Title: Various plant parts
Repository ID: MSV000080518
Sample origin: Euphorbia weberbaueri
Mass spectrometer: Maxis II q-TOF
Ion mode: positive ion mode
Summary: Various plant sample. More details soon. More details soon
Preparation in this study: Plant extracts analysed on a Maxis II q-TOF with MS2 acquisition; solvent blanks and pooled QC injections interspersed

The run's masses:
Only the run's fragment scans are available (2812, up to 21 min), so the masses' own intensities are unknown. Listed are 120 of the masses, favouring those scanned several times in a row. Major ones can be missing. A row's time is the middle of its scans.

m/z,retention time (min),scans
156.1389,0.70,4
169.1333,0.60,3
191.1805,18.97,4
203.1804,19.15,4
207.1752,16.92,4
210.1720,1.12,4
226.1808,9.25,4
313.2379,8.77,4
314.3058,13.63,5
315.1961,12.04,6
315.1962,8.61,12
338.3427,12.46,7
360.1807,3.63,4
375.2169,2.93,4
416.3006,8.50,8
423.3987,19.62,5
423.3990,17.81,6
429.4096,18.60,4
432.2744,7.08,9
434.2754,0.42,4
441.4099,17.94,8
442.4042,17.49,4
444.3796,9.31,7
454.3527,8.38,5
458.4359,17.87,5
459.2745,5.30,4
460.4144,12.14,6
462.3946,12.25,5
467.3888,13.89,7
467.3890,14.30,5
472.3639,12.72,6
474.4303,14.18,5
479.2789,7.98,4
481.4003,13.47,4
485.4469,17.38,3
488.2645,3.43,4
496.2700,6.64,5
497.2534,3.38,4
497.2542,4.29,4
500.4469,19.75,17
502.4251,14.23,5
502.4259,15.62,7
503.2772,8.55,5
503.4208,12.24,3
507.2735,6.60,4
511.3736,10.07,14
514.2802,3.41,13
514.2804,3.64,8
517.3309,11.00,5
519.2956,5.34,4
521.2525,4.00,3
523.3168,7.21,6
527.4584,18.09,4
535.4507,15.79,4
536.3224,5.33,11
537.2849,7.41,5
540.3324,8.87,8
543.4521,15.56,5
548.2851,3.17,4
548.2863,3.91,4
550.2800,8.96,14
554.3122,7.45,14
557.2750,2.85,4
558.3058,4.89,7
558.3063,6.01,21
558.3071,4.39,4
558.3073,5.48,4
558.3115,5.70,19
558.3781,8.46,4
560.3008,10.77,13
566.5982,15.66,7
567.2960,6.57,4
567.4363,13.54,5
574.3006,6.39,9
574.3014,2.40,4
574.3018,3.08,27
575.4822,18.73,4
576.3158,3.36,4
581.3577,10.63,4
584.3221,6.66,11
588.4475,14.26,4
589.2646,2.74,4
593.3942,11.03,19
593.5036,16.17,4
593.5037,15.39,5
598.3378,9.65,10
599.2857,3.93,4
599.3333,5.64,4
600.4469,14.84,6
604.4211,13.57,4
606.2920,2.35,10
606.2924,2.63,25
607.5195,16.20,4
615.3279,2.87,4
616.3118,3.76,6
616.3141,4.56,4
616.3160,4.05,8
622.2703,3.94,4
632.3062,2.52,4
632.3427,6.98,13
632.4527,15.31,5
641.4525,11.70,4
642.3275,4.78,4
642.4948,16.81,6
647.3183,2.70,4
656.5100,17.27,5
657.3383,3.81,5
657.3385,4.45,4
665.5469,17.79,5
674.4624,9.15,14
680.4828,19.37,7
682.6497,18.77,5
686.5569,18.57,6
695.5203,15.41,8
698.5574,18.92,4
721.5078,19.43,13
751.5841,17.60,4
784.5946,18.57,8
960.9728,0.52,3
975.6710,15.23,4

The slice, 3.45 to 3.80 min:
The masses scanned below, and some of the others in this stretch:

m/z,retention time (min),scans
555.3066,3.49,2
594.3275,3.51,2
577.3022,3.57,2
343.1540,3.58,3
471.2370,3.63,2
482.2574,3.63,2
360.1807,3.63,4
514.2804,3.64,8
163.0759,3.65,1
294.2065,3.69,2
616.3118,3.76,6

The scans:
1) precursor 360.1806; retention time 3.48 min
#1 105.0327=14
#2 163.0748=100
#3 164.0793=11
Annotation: [M+NH4]+ of C20H22O5; best candidate, uncertain: Di(propylene glycol) dibenzoate, CC(COCC(C)OC(=O)c1ccccc1)OC(=O)c1ccccc1.
Assigned peaks: 163.0748 C10H11O2+ | 105.0327 C7H5O+
Structure candidates for C20H22O5 [M+NH4]+, most likely first: 0.63 Di(propylene glycol) dibenzoate, CC(COCC(C)OC(=O)c1ccccc1)OC(=O)c1ccccc1 | 0.14 2-(2-benzoyloxypropoxy)propyl benzoate, CC(COC(=O)c1ccccc1)OCC(C)OC(=O)c1ccccc1 | 0.06 2-(1-benzoyloxypropan-2-yloxy)propyl benzoate, CC(COC(=O)c1ccccc1)OC(C)COC(=O)c1ccccc1 | 0.04 3-(3-benzoyloxypropoxy)propyl benzoate, O=C(OCCCOCCCOC(=O)c1ccccc1)c1ccccc1 | 0.13 none of these

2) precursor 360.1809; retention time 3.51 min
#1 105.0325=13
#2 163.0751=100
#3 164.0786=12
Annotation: [M+NH4]+ of C20H22O5; best candidate, uncertain: Di(propylene glycol) dibenzoate, CC(COCC(C)OC(=O)c1ccccc1)OC(=O)c1ccccc1.
Assigned peaks: 163.0751 C10H11O2+ | 105.0325 C7H5O+
Structure candidates for C20H22O5 [M+NH4]+, most likely first: 0.63 Di(propylene glycol) dibenzoate, CC(COCC(C)OC(=O)c1ccccc1)OC(=O)c1ccccc1 | 0.14 2-(2-benzoyloxypropoxy)propyl benzoate, CC(COC(=O)c1ccccc1)OCC(C)OC(=O)c1ccccc1 | 0.06 2-(1-benzoyloxypropan-2-yloxy)propyl benzoate, CC(COC(=O)c1ccccc1)OC(C)COC(=O)c1ccccc1 | 0.04 3-(3-benzoyloxypropoxy)propyl benzoate, O=C(OCCCOCCCOC(=O)c1ccccc1)c1ccccc1 | 0.13 none of these

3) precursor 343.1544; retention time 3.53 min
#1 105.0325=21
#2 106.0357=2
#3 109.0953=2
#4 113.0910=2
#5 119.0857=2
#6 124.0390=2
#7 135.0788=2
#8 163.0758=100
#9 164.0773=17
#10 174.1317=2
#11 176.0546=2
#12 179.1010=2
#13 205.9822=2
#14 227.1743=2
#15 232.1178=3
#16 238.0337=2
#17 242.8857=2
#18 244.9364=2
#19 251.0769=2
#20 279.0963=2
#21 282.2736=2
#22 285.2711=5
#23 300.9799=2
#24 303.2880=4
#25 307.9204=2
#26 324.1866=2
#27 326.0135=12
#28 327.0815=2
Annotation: Comes out with scan 1, and the two masses fit one molecule, C20H22O5, as [M+NH4]+ there and [M+H]+ here. Tentatively Di(propylene glycol) dibenzoate, CC(COCC(C)OC(=O)c1ccccc1)OC(=O)c1ccccc1 or a related isomer (C20H22O5, [M+H]+). This scan alone may not settle the call.
Assigned peaks: 163.0758 C10H11O2+ | 105.0325 C7H5O+
Structure candidates for C20H22O5 [M+H]+, most likely first: 0.37 Di(propylene glycol) dibenzoate, CC(COCC(C)OC(=O)c1ccccc1)OC(=O)c1ccccc1 | 0.04 2-(2-benzoyloxypropoxy)propyl benzoate, CC(COC(=O)c1ccccc1)OCC(C)OC(=O)c1ccccc1 | 0.59 none of these

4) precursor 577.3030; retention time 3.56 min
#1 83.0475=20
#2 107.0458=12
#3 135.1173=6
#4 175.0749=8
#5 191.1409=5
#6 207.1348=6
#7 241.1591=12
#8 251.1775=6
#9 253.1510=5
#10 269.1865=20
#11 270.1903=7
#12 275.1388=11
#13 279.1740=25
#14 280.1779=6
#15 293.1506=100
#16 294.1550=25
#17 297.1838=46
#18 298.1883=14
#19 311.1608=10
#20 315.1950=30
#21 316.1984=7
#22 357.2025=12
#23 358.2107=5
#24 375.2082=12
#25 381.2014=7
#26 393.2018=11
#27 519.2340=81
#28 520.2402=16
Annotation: Ion formula C31H45O10+; adduct and structure open. Another ion of the same compound would help confirm this.
Assigned peaks: 381.2014 C24H29O4+ | 357.2025 C22H29O4+ | 315.1950 C20H27O3+ | 311.1608 C20H23O3+ | 297.1838 C20H25O2+ | 293.1506 C20H21O2+ | 279.1740 C20H23O+ | 269.1865 C19H25O+ | 251.1775 C19H23+ | 241.1591 C17H21O+ | 191.1409 C13H19O+ | 175.0749 C11H11O2+ | 135.1173 C10H15+ | 83.0475 C5H7O+

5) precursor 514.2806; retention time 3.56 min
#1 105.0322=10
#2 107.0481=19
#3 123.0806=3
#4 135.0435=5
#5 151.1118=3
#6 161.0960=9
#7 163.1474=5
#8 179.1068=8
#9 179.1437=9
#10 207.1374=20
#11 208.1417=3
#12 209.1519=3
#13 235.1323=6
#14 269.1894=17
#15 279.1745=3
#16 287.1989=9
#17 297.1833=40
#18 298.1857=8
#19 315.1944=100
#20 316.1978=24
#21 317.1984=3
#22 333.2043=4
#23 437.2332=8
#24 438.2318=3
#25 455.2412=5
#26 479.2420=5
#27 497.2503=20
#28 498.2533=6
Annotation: Ion C29H40NO7+, likely [M+NH4]+ of C29H36O7; structure open.
Assigned peaks: 497.2503 C29H37O7+ (NH3 lost) | 479.2420 C29H35O6+ (H2O + NH3 lost) | 455.2412 C27H35O6+ (C2H5NO lost) | 437.2332 C27H33O5+ (C2H7NO2 lost) | 333.2043 C20H29O4+ | 315.1944 C20H27O3+ | 297.1833 C20H25O2+ | 287.1989 C19H27O2+ | 269.1894 C19H25O+ | 235.1323 C14H19O3+ | 207.1374 C13H19O2+ | 179.1437 C12H19O+ | 179.1068 C11H15O2+ | 163.1474 C12H19+ | 161.0960 C11H13O+ | 135.0435 C8H7O2+ | 107.0481 C7H7O+ | 105.0322 C7H5O+

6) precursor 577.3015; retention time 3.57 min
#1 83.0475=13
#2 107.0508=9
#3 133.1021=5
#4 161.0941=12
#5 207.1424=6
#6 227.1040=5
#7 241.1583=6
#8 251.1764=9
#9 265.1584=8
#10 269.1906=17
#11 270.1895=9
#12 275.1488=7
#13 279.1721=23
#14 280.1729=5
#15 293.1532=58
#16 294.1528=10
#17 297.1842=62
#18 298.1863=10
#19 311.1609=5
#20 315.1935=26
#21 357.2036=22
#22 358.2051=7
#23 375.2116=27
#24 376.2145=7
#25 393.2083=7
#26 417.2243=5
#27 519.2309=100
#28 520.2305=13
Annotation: Ion formula C31H45O10+; adduct and structure open. Another ion of the same compound would help confirm this.
Assigned peaks: 417.2243 C24H33O6+ | 393.2083 C18H33O9+ | 375.2116 C22H31O5+ | 357.2036 C22H29O4+ | 315.1935 C20H27O3+ | 311.1609 C20H23O3+ | 297.1842 C20H25O2+ | 293.1532 C20H21O2+ | 279.1721 C20H23O+ | 275.1488 C13H23O6+ | 269.1906 C19H25O+ | 265.1584 C19H21O+ | 251.1764 C19H23+ | 241.1583 C17H21O+ | 227.1040 C15H15O2+ | 161.0941 C11H13O+ | 133.1021 C10H13+ | 107.0508 C7H7O+ | 83.0475 C5H7O+

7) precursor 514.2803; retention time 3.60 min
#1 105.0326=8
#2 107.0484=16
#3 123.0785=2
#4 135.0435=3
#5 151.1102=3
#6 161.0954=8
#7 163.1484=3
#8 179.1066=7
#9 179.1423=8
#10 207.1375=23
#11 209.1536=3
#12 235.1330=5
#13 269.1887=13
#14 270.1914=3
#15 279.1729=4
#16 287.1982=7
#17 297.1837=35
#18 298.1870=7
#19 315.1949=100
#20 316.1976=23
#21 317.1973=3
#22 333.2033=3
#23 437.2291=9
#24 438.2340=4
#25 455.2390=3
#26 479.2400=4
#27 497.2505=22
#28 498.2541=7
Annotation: Ion C29H40NO7+, likely [M+NH4]+ of C29H36O7; structure open.
Assigned peaks: 497.2505 C29H37O7+ (NH3 lost) | 437.2291 C27H33O5+ (C2H7NO2 lost) | 315.1949 C20H27O3+ | 297.1837 C20H25O2+ | 287.1982 C19H27O2+ | 269.1887 C19H25O+ | 235.1330 C14H19O3+ | 207.1375 C13H19O2+ | 179.1423 C12H19O+ | 179.1066 C11H15O2+ | 161.0954 C11H13O+ | 107.0484 C7H7O+ | 105.0326 C7H5O+

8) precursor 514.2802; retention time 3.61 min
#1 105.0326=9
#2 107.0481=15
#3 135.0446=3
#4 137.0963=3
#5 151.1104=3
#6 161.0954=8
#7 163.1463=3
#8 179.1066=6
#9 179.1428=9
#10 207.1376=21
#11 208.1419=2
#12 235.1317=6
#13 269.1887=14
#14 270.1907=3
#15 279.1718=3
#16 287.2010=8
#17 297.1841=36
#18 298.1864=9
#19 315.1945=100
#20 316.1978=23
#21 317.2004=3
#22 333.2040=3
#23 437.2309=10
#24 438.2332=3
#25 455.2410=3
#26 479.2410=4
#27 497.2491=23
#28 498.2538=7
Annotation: Ion C29H40NO7+, likely [M+NH4]+ of C29H36O7; structure open.
Assigned peaks: 497.2491 C29H37O7+ (NH3 lost) | 479.2410 C29H35O6+ (H2O + NH3 lost) | 437.2309 C27H33O5+ (C2H7NO2 lost) | 315.1945 C20H27O3+ | 297.1841 C20H25O2+ | 287.2010 C19H27O2+ | 269.1887 C19H25O+ | 235.1317 C14H19O3+ | 207.1376 C13H19O2+ | 179.1428 C12H19O+ | 179.1066 C11H15O2+ | 161.0954 C11H13O+ | 107.0481 C7H7O+ | 105.0326 C7H5O+

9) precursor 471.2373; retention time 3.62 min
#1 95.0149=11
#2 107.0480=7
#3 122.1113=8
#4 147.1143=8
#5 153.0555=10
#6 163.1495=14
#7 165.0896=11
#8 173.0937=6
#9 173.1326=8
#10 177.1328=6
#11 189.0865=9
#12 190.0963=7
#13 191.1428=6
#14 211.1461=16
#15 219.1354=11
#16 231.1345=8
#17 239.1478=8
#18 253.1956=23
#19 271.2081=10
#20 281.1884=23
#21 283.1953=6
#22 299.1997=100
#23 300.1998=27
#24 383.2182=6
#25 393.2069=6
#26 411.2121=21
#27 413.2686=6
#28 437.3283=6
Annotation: Ion formula probably C27H35O7+.
Assigned peaks: 411.2121 C25H31O5+ (C2H4O2 lost) | 393.2069 C25H29O4+ (C2H6O3 lost) | 383.2182 C24H31O4+ (C3H4O3 lost) | 299.1997 C20H27O2+ | 281.1884 C20H25O+ | 271.2081 C19H27O+ | 253.1956 C19H25+ | 239.1478 C10H23O6+ | 219.1354 C14H19O2+ | 211.1461 C16H19+ | 191.1428 C13H19O+ | 173.1326 C13H17+ | 173.0937 C12H13O+ | 165.0896 C10H13O2+ | 163.1495 C12H19+ | 153.0555 C8H9O3+ | 107.0480 C7H7O+

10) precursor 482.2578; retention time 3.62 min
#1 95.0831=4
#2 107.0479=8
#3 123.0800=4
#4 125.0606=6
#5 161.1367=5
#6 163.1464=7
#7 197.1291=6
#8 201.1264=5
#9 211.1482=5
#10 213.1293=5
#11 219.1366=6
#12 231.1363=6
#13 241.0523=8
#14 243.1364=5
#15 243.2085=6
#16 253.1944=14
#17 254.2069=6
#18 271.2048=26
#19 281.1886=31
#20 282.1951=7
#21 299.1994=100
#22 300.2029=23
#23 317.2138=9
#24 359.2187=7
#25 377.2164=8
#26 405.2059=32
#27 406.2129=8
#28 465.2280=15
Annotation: Ion formula probably C28H36NO6+.
Assigned peaks: 465.2280 C28H33O6+ (NH3 lost) | 405.2059 C26H29O4+ (C2H7NO2 lost) | 359.2187 C22H31O4+ | 299.1994 C20H27O2+ | 281.1886 C20H25O+ | 271.2048 C19H27O+ | 253.1944 C19H25+ | 243.2085 C18H27+ | 243.1364 C16H19O2+ | 231.1363 C15H19O2+ | 219.1366 C14H19O2+ | 213.1293 C15H17O+ | 211.1482 C16H19+ | 201.1264 C14H17O+ | 163.1464 C12H19+ | 125.0606 C7H9O2+ | 123.0800 C8H11O+ | 107.0479 C7H7O+

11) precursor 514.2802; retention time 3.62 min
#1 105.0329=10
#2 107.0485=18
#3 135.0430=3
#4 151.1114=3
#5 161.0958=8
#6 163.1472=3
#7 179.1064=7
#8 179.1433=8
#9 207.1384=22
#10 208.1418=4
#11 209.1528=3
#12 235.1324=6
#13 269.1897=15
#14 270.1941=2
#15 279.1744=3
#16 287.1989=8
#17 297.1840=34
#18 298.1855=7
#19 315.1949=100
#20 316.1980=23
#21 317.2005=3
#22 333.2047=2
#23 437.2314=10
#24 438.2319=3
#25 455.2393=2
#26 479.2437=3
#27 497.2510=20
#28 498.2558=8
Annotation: Ion C29H40NO7+, likely [M+NH4]+ of C29H36O7; structure open.
Assigned peaks: 497.2510 C29H37O7+ (NH3 lost) | 437.2314 C27H33O5+ (C2H7NO2 lost) | 315.1949 C20H27O3+ | 297.1840 C20H25O2+ | 287.1989 C19H27O2+ | 269.1897 C19H25O+ | 235.1324 C14H19O3+ | 207.1384 C13H19O2+ | 179.1433 C12H19O+ | 179.1064 C11H15O2+ | 161.0958 C11H13O+ | 107.0485 C7H7O+ | 105.0329 C7H5O+

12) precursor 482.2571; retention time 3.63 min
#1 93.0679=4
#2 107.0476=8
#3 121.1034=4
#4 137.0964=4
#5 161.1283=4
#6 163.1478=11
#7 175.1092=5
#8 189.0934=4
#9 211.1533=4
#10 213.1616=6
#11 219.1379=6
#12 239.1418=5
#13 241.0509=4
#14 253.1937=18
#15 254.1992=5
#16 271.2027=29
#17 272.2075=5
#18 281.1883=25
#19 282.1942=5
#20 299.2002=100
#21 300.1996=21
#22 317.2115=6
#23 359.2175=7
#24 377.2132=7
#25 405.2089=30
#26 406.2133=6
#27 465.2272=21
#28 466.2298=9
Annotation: Ion formula probably C28H36NO6+.
Assigned peaks: 465.2272 C28H33O6+ (NH3 lost) | 405.2089 C26H29O4+ (C2H7NO2 lost) | 377.2132 C25H29O3+ | 359.2175 C22H31O4+ | 317.2115 C20H29O3+ | 299.2002 C20H27O2+ | 281.1883 C20H25O+ | 271.2027 C19H27O+ | 253.1937 C19H25+ | 241.0509 C14H9O4+ | 239.1418 C17H19O+ | 219.1379 C14H19O2+ | 213.1616 C16H21+ | 163.1478 C12H19+ | 137.0964 C9H13O+ | 107.0476 C7H7O+ | 93.0679 C7H9+

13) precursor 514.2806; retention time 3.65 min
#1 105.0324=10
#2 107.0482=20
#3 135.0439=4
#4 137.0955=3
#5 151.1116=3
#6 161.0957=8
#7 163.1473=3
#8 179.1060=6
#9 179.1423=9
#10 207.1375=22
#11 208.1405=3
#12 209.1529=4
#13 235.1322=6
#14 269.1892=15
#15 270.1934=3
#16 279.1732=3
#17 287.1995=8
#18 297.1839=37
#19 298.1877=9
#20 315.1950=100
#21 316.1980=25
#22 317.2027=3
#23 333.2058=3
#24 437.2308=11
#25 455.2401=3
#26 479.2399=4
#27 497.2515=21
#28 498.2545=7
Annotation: Ion C29H40NO7+, likely [M+NH4]+ of C29H36O7; structure open.
Assigned peaks: 497.2515 C29H37O7+ (NH3 lost) | 437.2308 C27H33O5+ (C2H7NO2 lost) | 315.1950 C20H27O3+ | 297.1839 C20H25O2+ | 287.1995 C19H27O2+ | 269.1892 C19H25O+ | 235.1322 C14H19O3+ | 207.1375 C13H19O2+ | 179.1423 C12H19O+ | 179.1060 C11H15O2+ | 161.0957 C11H13O+ | 135.0439 C8H7O2+ | 107.0482 C7H7O+ | 105.0324 C7H5O+

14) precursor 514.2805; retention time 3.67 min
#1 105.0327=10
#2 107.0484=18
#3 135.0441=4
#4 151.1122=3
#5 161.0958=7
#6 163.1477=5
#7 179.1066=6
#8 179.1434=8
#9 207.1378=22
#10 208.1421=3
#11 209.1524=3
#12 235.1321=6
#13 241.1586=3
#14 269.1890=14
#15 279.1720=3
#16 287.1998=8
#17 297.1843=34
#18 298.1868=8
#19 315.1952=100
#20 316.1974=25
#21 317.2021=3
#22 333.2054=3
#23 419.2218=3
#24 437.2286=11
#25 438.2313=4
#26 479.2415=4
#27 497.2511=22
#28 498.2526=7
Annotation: Ion C29H40NO7+, likely [M+NH4]+ of C29H36O7; structure open.
Assigned peaks: 497.2511 C29H37O7+ (NH3 lost) | 479.2415 C29H35O6+ (H2O + NH3 lost) | 437.2286 C27H33O5+ (C2H7NO2 lost) | 315.1952 C20H27O3+ | 297.1843 C20H25O2+ | 287.1998 C19H27O2+ | 269.1890 C19H25O+ | 235.1321 C14H19O3+ | 207.1378 C13H19O2+ | 179.1434 C12H19O+ | 179.1066 C11H15O2+ | 163.1477 C12H19+ | 161.0958 C11H13O+ | 135.0441 C8H7O2+ | 107.0484 C7H7O+ | 105.0327 C7H5O+

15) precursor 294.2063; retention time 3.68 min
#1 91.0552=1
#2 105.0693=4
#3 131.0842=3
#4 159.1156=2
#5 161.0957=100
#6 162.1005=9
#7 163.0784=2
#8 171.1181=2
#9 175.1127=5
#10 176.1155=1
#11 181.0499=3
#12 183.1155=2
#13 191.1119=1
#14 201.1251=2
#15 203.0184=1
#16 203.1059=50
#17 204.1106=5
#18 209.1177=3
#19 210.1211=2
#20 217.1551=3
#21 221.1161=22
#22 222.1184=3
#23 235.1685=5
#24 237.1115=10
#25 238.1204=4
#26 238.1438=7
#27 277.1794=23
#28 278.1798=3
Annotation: Ion C17H28NO3+, likely [M+NH4]+ of C17H24O3; structure open.
Assigned peaks: 277.1794 C17H25O3+ (NH3 lost) | 238.1438 C13H20NO3+ (C4H8 lost) | 235.1685 C15H23O2+ (C2H5NO lost) | 221.1161 C13H17O3+ (C4H11N lost) | 175.1127 C12H15O+ | 161.0957 C11H13O+

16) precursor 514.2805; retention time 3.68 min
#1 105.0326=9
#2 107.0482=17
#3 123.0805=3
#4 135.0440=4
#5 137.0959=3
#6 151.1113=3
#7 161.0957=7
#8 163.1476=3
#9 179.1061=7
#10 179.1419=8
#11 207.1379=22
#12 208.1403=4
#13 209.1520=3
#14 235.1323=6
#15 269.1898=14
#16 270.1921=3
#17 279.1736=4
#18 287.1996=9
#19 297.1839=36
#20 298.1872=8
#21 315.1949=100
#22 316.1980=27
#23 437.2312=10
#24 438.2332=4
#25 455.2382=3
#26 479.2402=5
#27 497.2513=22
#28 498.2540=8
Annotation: Ion C29H40NO7+, likely [M+NH4]+ of C29H36O7; structure open.
Assigned peaks: 497.2513 C29H37O7+ (NH3 lost) | 479.2402 C29H35O6+ (H2O + NH3 lost) | 437.2312 C27H33O5+ (C2H7NO2 lost) | 315.1949 C20H27O3+ | 297.1839 C20H25O2+ | 287.1996 C19H27O2+ | 269.1898 C19H25O+ | 235.1323 C14H19O3+ | 207.1379 C13H19O2+ | 179.1419 C12H19O+ | 179.1061 C11H15O2+ | 161.0957 C11H13O+ | 107.0482 C7H7O+ | 105.0326 C7H5O+

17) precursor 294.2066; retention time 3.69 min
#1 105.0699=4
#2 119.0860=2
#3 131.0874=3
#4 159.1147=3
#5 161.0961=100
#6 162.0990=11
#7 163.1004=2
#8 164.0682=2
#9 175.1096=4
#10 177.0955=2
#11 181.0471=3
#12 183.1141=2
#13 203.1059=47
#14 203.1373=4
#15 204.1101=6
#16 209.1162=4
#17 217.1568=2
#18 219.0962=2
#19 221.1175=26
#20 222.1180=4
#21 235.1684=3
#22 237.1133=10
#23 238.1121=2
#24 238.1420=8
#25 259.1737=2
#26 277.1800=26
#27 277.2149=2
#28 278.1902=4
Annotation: Ion C17H28NO3+, likely [M+NH4]+ of C17H24O3; structure open.
Assigned peaks: 277.1800 C17H25O3+ (NH3 lost) | 238.1420 C13H20NO3+ (C4H8 lost) | 221.1175 C13H17O3+ (C4H11N lost) | 161.0961 C11H13O+ | 105.0699 C8H9+

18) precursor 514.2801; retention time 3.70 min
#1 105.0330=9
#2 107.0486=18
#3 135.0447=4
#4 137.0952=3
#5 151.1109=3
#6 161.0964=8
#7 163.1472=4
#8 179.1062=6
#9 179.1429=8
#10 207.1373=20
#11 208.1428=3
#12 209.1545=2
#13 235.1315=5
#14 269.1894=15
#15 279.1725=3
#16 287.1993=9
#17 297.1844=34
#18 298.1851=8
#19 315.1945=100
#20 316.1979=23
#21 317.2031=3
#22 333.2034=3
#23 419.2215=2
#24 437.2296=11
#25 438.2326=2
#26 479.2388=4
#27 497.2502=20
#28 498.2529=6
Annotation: Ion C29H40NO7+, likely [M+NH4]+ of C29H36O7; structure open.
Assigned peaks: 497.2502 C29H37O7+ (NH3 lost) | 479.2388 C29H35O6+ (H2O + NH3 lost) | 437.2296 C27H33O5+ (C2H7NO2 lost) | 315.1945 C20H27O3+ | 297.1844 C20H25O2+ | 287.1993 C19H27O2+ | 269.1894 C19H25O+ | 235.1315 C14H19O3+ | 207.1373 C13H19O2+ | 179.1429 C12H19O+ | 179.1062 C11H15O2+ | 163.1472 C12H19+ | 161.0964 C11H13O+ | 135.0447 C8H7O2+ | 107.0486 C7H7O+ | 105.0330 C7H5O+

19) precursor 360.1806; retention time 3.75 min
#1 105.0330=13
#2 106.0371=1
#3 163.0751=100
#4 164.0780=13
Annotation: [M+NH4]+ of C20H22O5; best candidate, uncertain: Di(propylene glycol) dibenzoate, CC(COCC(C)OC(=O)c1ccccc1)OC(=O)c1ccccc1.
Assigned peaks: 163.0751 C10H11O2+ | 105.0330 C7H5O+
Structure candidates for C20H22O5 [M+NH4]+, most likely first: 0.63 Di(propylene glycol) dibenzoate, CC(COCC(C)OC(=O)c1ccccc1)OC(=O)c1ccccc1 | 0.14 2-(2-benzoyloxypropoxy)propyl benzoate, CC(COC(=O)c1ccccc1)OCC(C)OC(=O)c1ccccc1 | 0.06 2-(1-benzoyloxypropan-2-yloxy)propyl benzoate, CC(COC(=O)c1ccccc1)OC(C)COC(=O)c1ccccc1 | 0.04 3-(3-benzoyloxypropoxy)propyl benzoate, O=C(OCCCOCCCOC(=O)c1ccccc1)c1ccccc1 | 0.13 none of these

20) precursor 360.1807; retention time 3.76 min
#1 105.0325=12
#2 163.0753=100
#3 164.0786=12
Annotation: [M+NH4]+ of C20H22O5; best candidate, uncertain: Di(propylene glycol) dibenzoate, CC(COCC(C)OC(=O)c1ccccc1)OC(=O)c1ccccc1. Class: Benzene and substituted derivatives.
Assigned peaks: 163.0753 C10H11O2+ | 105.0325 C7H5O+
Structure candidates for C20H22O5 [M+NH4]+, most likely first: 0.63 Di(propylene glycol) dibenzoate, CC(COCC(C)OC(=O)c1ccccc1)OC(=O)c1ccccc1 | 0.14 2-(2-benzoyloxypropoxy)propyl benzoate, CC(COC(=O)c1ccccc1)OCC(C)OC(=O)c1ccccc1 | 0.06 2-(1-benzoyloxypropan-2-yloxy)propyl benzoate, CC(COC(=O)c1ccccc1)OC(C)COC(=O)c1ccccc1 | 0.04 3-(3-benzoyloxypropoxy)propyl benzoate, O=C(OCCCOCCCOC(=O)c1ccccc1)c1ccccc1 | 0.13 none of these

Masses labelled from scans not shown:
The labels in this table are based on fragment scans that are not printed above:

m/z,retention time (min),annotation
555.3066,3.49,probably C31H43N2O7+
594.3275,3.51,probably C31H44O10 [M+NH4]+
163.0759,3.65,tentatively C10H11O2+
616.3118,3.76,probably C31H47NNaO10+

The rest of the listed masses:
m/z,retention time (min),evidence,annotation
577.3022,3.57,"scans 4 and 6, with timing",probably [M+H]+ of the molecule that gives 594.3275 (C31H44O10)
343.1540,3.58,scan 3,"tentatively Di(propylene glycol) dibenzoate or an isomer, C20H22O5 [M+H]+, usually a lab contaminant"
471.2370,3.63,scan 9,tentatively C27H35O7+
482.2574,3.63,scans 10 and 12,tentatively C28H36NO6+
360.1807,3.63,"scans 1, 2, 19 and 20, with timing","probably [M+NH4]+ of the molecule that gives 343.1540 (tentatively Di(propylene glycol) dibenzoate or an isomer), usually a lab contaminant"
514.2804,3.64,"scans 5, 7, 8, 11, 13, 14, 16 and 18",probably C29H36O7 [M+NH4]+
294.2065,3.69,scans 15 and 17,probably C17H24O3 [M+NH4]+

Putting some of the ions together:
- At 3.51 min, 2 masses probably come from one molecule, C31H44O10: 594.3275 [M+NH4]+ and 577.3022 [M+H]+.
- At 3.58 min, 2 masses probably come from one molecule, tentatively Di(propylene glycol) dibenzoate or an isomer (C20H22O5), usually a lab contaminant: 343.1540 [M+H]+ and 360.1807 [M+NH4]+.